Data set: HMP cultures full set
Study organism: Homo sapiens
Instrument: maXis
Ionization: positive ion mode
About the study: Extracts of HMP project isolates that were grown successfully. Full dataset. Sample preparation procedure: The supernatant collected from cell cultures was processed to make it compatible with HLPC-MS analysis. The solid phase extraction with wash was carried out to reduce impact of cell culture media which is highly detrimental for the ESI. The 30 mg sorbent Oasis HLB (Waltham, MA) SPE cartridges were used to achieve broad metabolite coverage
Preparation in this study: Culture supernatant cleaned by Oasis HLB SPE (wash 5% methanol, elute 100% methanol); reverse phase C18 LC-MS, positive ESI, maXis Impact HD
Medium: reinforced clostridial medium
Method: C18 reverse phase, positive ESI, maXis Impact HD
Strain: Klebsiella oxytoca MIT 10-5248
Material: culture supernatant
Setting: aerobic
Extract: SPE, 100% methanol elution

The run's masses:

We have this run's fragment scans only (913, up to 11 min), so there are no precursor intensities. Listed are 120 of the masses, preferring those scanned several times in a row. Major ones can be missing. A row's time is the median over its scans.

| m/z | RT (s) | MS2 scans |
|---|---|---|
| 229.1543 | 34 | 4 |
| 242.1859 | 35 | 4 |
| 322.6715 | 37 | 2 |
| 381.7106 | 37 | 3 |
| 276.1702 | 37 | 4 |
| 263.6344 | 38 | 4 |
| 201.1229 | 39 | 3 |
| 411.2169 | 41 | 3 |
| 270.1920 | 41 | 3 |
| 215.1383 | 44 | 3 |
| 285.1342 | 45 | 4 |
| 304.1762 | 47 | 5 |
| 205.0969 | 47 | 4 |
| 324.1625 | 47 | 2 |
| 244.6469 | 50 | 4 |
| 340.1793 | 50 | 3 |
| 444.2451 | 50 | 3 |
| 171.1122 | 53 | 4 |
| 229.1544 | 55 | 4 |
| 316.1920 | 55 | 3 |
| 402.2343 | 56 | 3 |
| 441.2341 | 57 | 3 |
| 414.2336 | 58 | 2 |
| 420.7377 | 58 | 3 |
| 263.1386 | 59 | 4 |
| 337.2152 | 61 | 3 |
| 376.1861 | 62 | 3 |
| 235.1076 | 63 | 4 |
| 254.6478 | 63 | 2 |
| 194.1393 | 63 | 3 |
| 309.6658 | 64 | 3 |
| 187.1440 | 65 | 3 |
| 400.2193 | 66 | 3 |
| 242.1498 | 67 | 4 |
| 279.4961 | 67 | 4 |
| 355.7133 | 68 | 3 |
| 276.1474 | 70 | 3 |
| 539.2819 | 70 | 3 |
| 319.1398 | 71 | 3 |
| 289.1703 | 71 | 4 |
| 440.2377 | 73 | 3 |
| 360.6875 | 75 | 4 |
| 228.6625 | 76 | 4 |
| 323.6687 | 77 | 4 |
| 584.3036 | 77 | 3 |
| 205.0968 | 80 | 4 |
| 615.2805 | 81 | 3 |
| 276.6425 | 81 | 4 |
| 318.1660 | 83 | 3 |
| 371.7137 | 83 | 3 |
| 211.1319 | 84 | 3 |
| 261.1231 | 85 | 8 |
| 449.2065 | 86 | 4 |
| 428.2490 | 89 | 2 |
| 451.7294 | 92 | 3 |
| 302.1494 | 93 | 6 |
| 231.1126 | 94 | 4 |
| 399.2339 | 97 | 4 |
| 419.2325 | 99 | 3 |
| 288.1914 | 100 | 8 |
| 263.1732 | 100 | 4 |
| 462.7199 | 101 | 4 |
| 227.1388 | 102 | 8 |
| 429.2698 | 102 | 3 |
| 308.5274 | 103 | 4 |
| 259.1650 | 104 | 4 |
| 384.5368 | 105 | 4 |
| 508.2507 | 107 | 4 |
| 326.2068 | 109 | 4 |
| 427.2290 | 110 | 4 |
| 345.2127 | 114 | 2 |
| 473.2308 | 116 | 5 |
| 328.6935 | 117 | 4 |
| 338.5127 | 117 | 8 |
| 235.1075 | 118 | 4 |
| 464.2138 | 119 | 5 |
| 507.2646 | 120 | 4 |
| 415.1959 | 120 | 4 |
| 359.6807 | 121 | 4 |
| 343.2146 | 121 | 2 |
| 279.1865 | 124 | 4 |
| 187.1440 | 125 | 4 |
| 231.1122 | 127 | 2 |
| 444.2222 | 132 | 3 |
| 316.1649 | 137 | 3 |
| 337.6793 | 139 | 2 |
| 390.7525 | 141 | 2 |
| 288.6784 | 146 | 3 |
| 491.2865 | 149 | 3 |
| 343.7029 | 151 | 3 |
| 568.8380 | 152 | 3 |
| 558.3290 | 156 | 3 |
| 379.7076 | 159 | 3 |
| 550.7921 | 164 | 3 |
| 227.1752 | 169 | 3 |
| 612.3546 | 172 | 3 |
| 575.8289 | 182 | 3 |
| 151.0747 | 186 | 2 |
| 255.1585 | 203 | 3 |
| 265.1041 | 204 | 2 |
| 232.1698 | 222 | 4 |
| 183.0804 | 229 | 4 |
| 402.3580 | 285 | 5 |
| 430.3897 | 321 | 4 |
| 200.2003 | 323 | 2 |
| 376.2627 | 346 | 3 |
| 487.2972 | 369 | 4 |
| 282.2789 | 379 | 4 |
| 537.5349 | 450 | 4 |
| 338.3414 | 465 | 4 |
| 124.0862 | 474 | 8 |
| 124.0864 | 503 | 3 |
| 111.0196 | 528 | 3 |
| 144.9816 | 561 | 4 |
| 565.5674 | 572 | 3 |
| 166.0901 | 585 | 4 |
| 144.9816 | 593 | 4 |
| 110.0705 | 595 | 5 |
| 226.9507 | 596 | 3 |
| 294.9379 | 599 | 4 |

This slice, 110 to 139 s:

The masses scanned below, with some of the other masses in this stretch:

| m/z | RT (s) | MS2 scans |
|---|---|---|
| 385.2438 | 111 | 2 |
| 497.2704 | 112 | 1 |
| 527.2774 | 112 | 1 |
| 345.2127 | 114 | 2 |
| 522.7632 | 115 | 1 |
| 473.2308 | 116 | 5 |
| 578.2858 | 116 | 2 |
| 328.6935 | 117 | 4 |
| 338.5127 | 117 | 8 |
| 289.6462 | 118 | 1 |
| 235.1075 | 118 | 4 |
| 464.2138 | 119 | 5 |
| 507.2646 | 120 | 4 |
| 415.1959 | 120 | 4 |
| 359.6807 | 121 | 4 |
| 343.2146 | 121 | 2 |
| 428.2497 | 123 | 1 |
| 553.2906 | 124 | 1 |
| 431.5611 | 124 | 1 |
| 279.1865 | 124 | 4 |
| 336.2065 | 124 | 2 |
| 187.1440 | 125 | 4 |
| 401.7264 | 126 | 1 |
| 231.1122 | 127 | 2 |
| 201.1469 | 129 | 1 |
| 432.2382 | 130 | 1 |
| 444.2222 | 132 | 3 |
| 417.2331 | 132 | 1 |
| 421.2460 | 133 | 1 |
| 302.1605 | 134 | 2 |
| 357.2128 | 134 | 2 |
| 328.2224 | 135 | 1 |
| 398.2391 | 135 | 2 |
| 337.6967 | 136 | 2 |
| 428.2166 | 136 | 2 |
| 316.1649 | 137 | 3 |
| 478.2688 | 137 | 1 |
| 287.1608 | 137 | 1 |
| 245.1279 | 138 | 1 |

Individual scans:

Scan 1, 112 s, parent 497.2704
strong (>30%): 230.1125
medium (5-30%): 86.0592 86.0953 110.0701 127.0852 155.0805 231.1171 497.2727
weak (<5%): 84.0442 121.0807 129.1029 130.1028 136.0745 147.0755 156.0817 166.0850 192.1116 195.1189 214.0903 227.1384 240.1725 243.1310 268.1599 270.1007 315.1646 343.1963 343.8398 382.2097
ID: Tentatively CCC(C)C(NC(=O)C1CCCN1C(=O)CN)C(=O)N1CCCC1C(=O)NC(CC(N)=O)C(=O)O or a related isomer (C22H36N6O7, [M+H]+). Class: Polypeptides.
Annotated peaks: 84.0442: C4H6NO+ | 86.0592: C4H8NO+ | 86.0953: C5H12N+ | 110.0701: C5H8N3+ | 127.0852: C6H11N2O+ | 136.0745: C8H10NO+ | 155.0805: C7H11N2O2+ | 227.1384: C11H19N2O3+ | 230.1125: C9H16N3O4+ | 497.2727: precursor

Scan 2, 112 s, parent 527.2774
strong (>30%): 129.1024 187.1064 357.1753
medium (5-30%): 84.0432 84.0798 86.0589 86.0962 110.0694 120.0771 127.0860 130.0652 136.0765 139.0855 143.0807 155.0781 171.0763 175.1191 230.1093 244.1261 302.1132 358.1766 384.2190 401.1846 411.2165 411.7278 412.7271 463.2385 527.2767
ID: Fragments with one fitting formula: 130.0652 C9H8N+, 86.0962 C5H12N+, 86.0589 C4H8NO+, 84.0798 C5H10N+. Often a marker: 130.0652 (indole methylene), 86.0962 (leucine or isoleucine immonium); isomers are possible. No confident formula. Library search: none.

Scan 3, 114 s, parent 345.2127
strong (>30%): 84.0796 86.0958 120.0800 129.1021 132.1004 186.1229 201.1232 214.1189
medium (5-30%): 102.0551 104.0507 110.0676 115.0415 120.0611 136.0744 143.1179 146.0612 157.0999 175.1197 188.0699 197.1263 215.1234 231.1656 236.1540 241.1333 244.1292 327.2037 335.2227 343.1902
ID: Ion formula probably C15H29N4O5+.
Annotated peaks: 84.0796: C5H10N+ | 86.0958: C5H12N+ | 102.0551: C4H8NO2+ | 115.0415: C8H5N+• | 132.1004: C6H14NO2+ | 136.0744: C8H10NO+ | 143.1179: C7H15N2O+ | 157.0999: C12H13+ | 186.1229: C8H16N3O2+ | 188.0699: C11H10NO2+ | 197.1263: C10H17N2O2+ | 201.1232: C9H17N2O3+ | 244.1292: C10H18N3O4+ | 327.2037: C15H27N4O4+ loss of H2O

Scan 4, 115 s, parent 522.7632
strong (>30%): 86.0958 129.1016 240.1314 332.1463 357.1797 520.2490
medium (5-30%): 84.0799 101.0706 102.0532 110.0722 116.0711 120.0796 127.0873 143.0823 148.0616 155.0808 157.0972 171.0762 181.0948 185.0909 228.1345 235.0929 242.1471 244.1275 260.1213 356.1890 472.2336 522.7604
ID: Fragments with one fitting formula: 127.0873 C6H11N2O+, 116.0711 C5H10NO2+, 101.0706 C4H9N2O+, 86.0958 C5H12N+, 84.0799 C5H10N+. Often a marker: 86.0958 (leucine or isoleucine immonium), 84.0799 (lysine or pipecolate immonium); isomers are possible. No confident formula. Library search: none.

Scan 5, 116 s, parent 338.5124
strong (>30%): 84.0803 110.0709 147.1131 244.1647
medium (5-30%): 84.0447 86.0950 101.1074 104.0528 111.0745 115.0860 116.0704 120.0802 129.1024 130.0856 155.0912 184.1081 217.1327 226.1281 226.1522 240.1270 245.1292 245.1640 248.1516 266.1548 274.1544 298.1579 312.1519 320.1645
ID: Fragments with one fitting formula: 116.0704 C5H10NO2+, 115.0860 C5H11N2O+, 101.1074 C5H13N2+, 86.0950 C5H12N+, 84.0803 C5H10N+, 84.0447 C4H6NO+. Often a marker: 86.0950 (leucine or isoleucine immonium), 84.0803 (lysine or pipecolate immonium); isomers are possible. No confident formula. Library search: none.

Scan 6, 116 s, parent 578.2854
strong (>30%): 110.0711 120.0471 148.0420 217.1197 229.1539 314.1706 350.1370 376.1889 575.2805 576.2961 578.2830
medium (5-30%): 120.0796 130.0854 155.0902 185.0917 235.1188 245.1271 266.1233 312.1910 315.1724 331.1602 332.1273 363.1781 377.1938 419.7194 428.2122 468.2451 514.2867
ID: Likely formula C24H43N5O9S ([M+H]+, ion C24H44N5O9S+).
Annotated peaks: 110.0711: C5H8N3+ | 120.0471: C4H10NOS+ | 130.0854: C6H12NO2+ | 148.0420: C5H10NO2S+ | 185.0917: C8H13N2O3+ | 229.1539: C11H21N2O3+ | 235.1188: C11H15N4O2+ | 245.1271: C14H17N2O2+ | 312.1910: C15H26N3O4+ | 331.1602: C13H23N4O6+ | 350.1370: C13H24N3O6S+ | 363.1781: C20H27O6+ | 376.1889: C16H30N3O5S+ | 578.2830: precursor
Ranked candidates for C24H43N5O9S [M+H]+: CC(C)CC(NC(=O)C1CCCN1C(=O)C(CCS(C)=O)NC(=O)C(NC(=O)C(N)C(C)O)C(C)O)C(=O)O (in silico): 0.07 | CCC(C)C(NC(=O)C1CCCN1C(=O)C(CCS(C)=O)NC(=O)C(NC(=O)C(N)C(C)O)C(C)O)C(=O)O (in silico): 0.03 | other: 0.90

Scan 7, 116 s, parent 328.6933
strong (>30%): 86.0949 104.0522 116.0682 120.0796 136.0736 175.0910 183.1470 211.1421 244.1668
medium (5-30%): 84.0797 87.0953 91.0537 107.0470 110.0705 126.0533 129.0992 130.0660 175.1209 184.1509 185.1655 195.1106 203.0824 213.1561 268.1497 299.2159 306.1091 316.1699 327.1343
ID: Fragments with one fitting formula: 91.0537 C7H7+, 86.0949 C5H12N+, 84.0797 C5H10N+. Often a marker: 86.0949 (leucine or isoleucine immonium), 84.0797 (lysine or pipecolate immonium); isomers are possible. No confident formula. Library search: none.

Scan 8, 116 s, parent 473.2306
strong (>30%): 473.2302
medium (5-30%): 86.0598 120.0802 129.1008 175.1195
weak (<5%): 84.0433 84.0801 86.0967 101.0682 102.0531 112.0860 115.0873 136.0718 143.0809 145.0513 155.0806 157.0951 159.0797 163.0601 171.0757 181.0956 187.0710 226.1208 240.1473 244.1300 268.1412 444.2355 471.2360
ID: Fragments with one fitting formula: 115.0873 C5H11N2O+, 86.0967 C5H12N+, 86.0598 C4H8NO+, 84.0801 C5H10N+. Often a marker: 86.0967 (leucine or isoleucine immonium), 84.0801 (lysine or pipecolate immonium); isomers are possible. No confident formula. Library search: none.

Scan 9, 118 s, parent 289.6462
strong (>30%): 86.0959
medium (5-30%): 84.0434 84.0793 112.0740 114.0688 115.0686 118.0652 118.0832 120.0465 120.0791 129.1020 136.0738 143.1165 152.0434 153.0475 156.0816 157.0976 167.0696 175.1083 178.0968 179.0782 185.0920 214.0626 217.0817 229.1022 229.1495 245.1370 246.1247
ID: Fragments with one fitting formula: 86.0959 C5H12N+, 84.0793 C5H10N+. Often a marker: 86.0959 (leucine or isoleucine immonium), 84.0793 (lysine or pipecolate immonium); isomers are possible. No confident formula. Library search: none.

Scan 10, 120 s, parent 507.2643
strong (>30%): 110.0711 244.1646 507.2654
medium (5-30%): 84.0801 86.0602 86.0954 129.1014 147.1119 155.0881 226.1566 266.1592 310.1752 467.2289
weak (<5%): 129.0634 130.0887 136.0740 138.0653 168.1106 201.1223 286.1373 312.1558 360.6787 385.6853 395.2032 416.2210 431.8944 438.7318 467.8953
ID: Fragments with one fitting formula: 147.1119 C6H15N2O2+, 86.0954 C5H12N+, 86.0602 C4H8NO+, 84.0801 C5H10N+. Often a marker: 86.0954 (leucine or isoleucine immonium), 84.0801 (lysine or pipecolate immonium); isomers are possible. No confident formula. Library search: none.

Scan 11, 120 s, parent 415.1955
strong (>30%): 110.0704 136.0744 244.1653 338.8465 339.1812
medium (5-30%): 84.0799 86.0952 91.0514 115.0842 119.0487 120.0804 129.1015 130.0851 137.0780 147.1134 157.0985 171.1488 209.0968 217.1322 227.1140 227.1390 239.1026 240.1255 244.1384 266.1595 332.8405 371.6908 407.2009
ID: Ion formula probably C21H27N4O5+. This scan alone may not settle the call.
Annotated peaks: 84.0799: C5H10N+ | 86.0952: C5H12N+ | 110.0704: C5H8N3+ | 119.0487: C8H7O+ | 130.0851: C6H12NO2+ | 136.0744: C8H10NO+ | 171.1488: C9H19N2O+ | 217.1322: C13H17N2O+ | 227.1140: C9H15N4O3+ | 227.1390: C11H19N2O3+ | 239.1026: C11H15N2O4+ | 240.1255: C15H16N2O+• | 244.1653: C11H22N3O3+ | 339.1812: C19H23N4O2+ loss of C2H4O3

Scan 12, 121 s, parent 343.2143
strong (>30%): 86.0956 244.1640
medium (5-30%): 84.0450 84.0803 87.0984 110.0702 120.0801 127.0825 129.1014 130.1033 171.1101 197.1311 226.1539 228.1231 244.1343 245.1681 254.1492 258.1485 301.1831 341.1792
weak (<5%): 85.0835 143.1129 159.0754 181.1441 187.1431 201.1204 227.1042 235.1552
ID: Fragments with one fitting formula: 86.0956 C5H12N+, 84.0803 C5H10N+, 84.0450 C4H6NO+. Often a marker: 86.0956 (leucine or isoleucine immonium), 84.0803 (lysine or pipecolate immonium); isomers are possible. No confident formula. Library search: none.

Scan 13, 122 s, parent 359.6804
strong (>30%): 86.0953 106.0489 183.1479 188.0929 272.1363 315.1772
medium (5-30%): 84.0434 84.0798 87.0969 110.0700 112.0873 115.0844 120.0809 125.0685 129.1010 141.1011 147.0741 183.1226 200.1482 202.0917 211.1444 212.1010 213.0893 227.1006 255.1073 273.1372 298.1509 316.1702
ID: Fragments with one fitting formula: 106.0489 C3H8NO3+, 86.0953 C5H12N+, 84.0798 C5H10N+. Often a marker: 86.0953 (leucine or isoleucine immonium), 84.0798 (lysine or pipecolate immonium); isomers are possible. No confident formula. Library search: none.

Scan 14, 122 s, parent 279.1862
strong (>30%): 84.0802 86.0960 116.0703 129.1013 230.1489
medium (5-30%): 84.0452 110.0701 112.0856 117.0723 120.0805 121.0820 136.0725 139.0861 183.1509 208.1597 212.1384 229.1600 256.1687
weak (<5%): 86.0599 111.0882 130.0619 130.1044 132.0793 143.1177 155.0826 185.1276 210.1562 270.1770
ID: Ion formula probably C19H23N2+. This scan alone may not settle the call. Some main peaks are unassigned, so the spectrum may be mixed.

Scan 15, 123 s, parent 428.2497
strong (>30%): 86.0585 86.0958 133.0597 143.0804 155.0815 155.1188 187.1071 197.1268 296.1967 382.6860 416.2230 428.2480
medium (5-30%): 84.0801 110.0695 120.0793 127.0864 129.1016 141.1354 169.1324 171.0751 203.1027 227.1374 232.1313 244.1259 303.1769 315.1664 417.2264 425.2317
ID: Likely formula C19H33N5O6 ([M+H]+, ion C19H34N5O6+). This scan alone may not settle the call.
Annotated peaks: 84.0801: C5H10N+ | 86.0958: C5H12N+ | 110.0695: C5H8N3+ | 127.0864: C6H11N2O+ | 133.0597: C4H9N2O3+ | 143.0804: C6H11N2O2+ | 155.0815: C7H11N2O2+ | 169.1324: C9H17N2O+ | 171.0751: C7H11N2O3+ | 187.1071: C8H15N2O3+ | 197.1268: C10H17N2O2+ | 203.1027: C8H15N2O4+ | 227.1374: C11H19N2O3+ | 232.1313: C14H18NO2+ | 244.1259: C5H18N5O6+ | 296.1967: C15H26N3O3+ | 428.2480: precursor

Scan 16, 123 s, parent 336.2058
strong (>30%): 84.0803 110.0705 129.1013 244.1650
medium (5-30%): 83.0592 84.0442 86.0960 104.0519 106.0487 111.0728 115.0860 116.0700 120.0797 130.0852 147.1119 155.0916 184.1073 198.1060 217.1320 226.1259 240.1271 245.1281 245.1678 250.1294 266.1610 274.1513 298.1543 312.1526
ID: Fragments with one fitting formula: 116.0700 C5H10NO2+, 115.0860 C5H11N2O+, 106.0487 C3H8NO3+, 86.0960 C5H12N+, 84.0803 C5H10N+, 84.0442 C4H6NO+. Often a marker: 86.0960 (leucine or isoleucine immonium), 84.0803 (lysine or pipecolate immonium); isomers are possible. No confident formula. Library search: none.

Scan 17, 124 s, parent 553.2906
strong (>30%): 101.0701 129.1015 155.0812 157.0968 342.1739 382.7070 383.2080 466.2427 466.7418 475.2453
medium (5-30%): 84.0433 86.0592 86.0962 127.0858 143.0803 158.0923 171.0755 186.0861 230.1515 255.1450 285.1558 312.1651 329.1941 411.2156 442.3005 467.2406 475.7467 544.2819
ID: Fragments with one fitting formula: 101.0701 C4H9N2O+, 86.0962 C5H12N+, 86.0592 C4H8NO+. No confident formula. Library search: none.

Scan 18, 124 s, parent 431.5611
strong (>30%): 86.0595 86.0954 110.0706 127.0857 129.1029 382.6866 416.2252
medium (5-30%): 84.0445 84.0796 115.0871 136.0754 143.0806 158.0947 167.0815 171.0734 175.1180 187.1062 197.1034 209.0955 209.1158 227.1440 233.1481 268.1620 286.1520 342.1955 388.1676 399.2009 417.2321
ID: Fragments with one fitting formula: 115.0871 C5H11N2O+, 86.0954 C5H12N+, 86.0595 C4H8NO+, 84.0796 C5H10N+, 84.0445 C4H6NO+. Often a marker: 86.0954 (leucine or isoleucine immonium), 84.0796 (lysine or pipecolate immonium), 84.0445 (glutamate or glutamine fragment); isomers are possible. No confident formula. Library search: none.

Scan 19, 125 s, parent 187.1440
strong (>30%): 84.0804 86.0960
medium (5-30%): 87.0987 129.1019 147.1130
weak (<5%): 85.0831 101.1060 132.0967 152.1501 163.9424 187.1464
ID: Likely formula C9H18N2O2 ([M+H]+, ion C9H19N2O2+). Class: Carboxylic acids and derivatives.
Annotated peaks: 84.0804: C5H10N+ | 86.0960: C5H12N+ | 101.1060: C5H13N2+ loss of C4H6O2 | 147.1130: C6H15N2O2+ loss of C3H4

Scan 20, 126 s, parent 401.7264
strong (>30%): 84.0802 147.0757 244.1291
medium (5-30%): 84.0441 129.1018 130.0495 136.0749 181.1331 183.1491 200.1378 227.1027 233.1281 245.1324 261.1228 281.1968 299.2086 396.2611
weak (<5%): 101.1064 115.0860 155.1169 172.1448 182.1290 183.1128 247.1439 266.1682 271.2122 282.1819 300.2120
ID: Fragments with one fitting formula: 130.0495 C5H8NO3+, 84.0802 C5H10N+, 84.0441 C4H6NO+. Often a marker: 84.0802 (lysine or pipecolate immonium); isomers are possible. No confident formula. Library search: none.

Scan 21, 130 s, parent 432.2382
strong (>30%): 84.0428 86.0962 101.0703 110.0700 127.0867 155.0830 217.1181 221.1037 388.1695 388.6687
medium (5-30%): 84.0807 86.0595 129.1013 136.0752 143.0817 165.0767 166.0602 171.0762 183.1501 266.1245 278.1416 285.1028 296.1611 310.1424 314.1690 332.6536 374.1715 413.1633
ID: Fragments with one fitting formula: 127.0867 C6H11N2O+, 101.0703 C4H9N2O+, 86.0962 C5H12N+, 86.0595 C4H8NO+, 84.0807 C5H10N+. Often a marker: 86.0962 (leucine or isoleucine immonium), 84.0807 (lysine or pipecolate immonium); isomers are possible. No confident formula. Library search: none.

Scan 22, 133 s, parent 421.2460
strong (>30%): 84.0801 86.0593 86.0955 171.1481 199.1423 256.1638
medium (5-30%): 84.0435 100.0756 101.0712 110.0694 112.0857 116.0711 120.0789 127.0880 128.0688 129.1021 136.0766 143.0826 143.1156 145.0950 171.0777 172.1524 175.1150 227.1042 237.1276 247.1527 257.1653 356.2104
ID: Fragments with one fitting formula: 116.0711 C5H10NO2+, 101.0712 C4H9N2O+, 86.0955 C5H12N+, 86.0593 C4H8NO+, 84.0801 C5H10N+. Often a marker: 86.0955 (leucine or isoleucine immonium), 84.0801 (lysine or pipecolate immonium); isomers are possible. No confident formula. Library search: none.

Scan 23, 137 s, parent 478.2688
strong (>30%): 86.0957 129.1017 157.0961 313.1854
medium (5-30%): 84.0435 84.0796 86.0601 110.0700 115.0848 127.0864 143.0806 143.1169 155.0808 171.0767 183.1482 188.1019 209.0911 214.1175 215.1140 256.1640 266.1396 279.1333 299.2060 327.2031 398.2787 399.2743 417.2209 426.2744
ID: Fragments with one fitting formula: 86.0957 C5H12N+, 86.0601 C4H8NO+, 84.0796 C5H10N+, 84.0435 C4H6NO+. Often a marker: 86.0957 (leucine or isoleucine immonium), 84.0796 (lysine or pipecolate immonium), 84.0435 (glutamate or glutamine fragment); isomers are possible. No confident formula. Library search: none.

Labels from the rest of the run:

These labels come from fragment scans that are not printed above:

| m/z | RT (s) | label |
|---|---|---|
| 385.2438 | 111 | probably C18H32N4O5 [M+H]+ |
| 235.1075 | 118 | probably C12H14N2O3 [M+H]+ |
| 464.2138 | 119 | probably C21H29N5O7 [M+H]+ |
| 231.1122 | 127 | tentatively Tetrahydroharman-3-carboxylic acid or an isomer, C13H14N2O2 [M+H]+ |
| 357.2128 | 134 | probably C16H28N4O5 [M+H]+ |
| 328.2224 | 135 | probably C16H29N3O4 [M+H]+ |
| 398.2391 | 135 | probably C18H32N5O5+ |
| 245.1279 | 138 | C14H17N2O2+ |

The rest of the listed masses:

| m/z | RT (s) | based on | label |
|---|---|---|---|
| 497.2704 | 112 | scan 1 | tentatively CCC(C)C(NC(=O)C1CCCN1C(=O)CN)C(=O)N1CCCC1C(=O)NC(CC(N)=O)C(=O)O or an isomer, C22H36N6O7 [M+H]+ |
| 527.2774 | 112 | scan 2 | not assigned |
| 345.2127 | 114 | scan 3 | tentatively C15H29N4O5+ |
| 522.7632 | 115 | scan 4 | not assigned |
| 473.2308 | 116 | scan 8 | not assigned |
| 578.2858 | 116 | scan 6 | probably C24H43N5O9S [M+H]+ |
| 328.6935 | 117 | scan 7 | not assigned |
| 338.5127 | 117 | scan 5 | not assigned |
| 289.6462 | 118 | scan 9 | not assigned |
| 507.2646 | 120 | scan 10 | not assigned |
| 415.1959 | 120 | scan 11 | tentatively C21H27N4O5+ |
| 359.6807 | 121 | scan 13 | not assigned |
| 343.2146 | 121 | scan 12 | not assigned |
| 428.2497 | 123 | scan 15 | probably C19H33N5O6 [M+H]+ |
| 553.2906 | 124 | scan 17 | not assigned |
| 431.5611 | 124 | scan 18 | not assigned |
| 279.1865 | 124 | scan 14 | tentatively C19H23N2+ (the spectrum may be mixed) |
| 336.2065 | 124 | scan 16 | not assigned |
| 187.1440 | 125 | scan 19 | probably C9H18N2O2 [M+H]+ |
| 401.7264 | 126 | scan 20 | not assigned |
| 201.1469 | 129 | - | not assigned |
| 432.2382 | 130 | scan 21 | not assigned |
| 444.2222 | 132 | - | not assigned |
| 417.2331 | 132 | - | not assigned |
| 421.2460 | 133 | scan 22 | not assigned |
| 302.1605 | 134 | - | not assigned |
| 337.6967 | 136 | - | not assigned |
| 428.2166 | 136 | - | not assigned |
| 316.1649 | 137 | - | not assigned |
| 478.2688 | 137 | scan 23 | not assigned |
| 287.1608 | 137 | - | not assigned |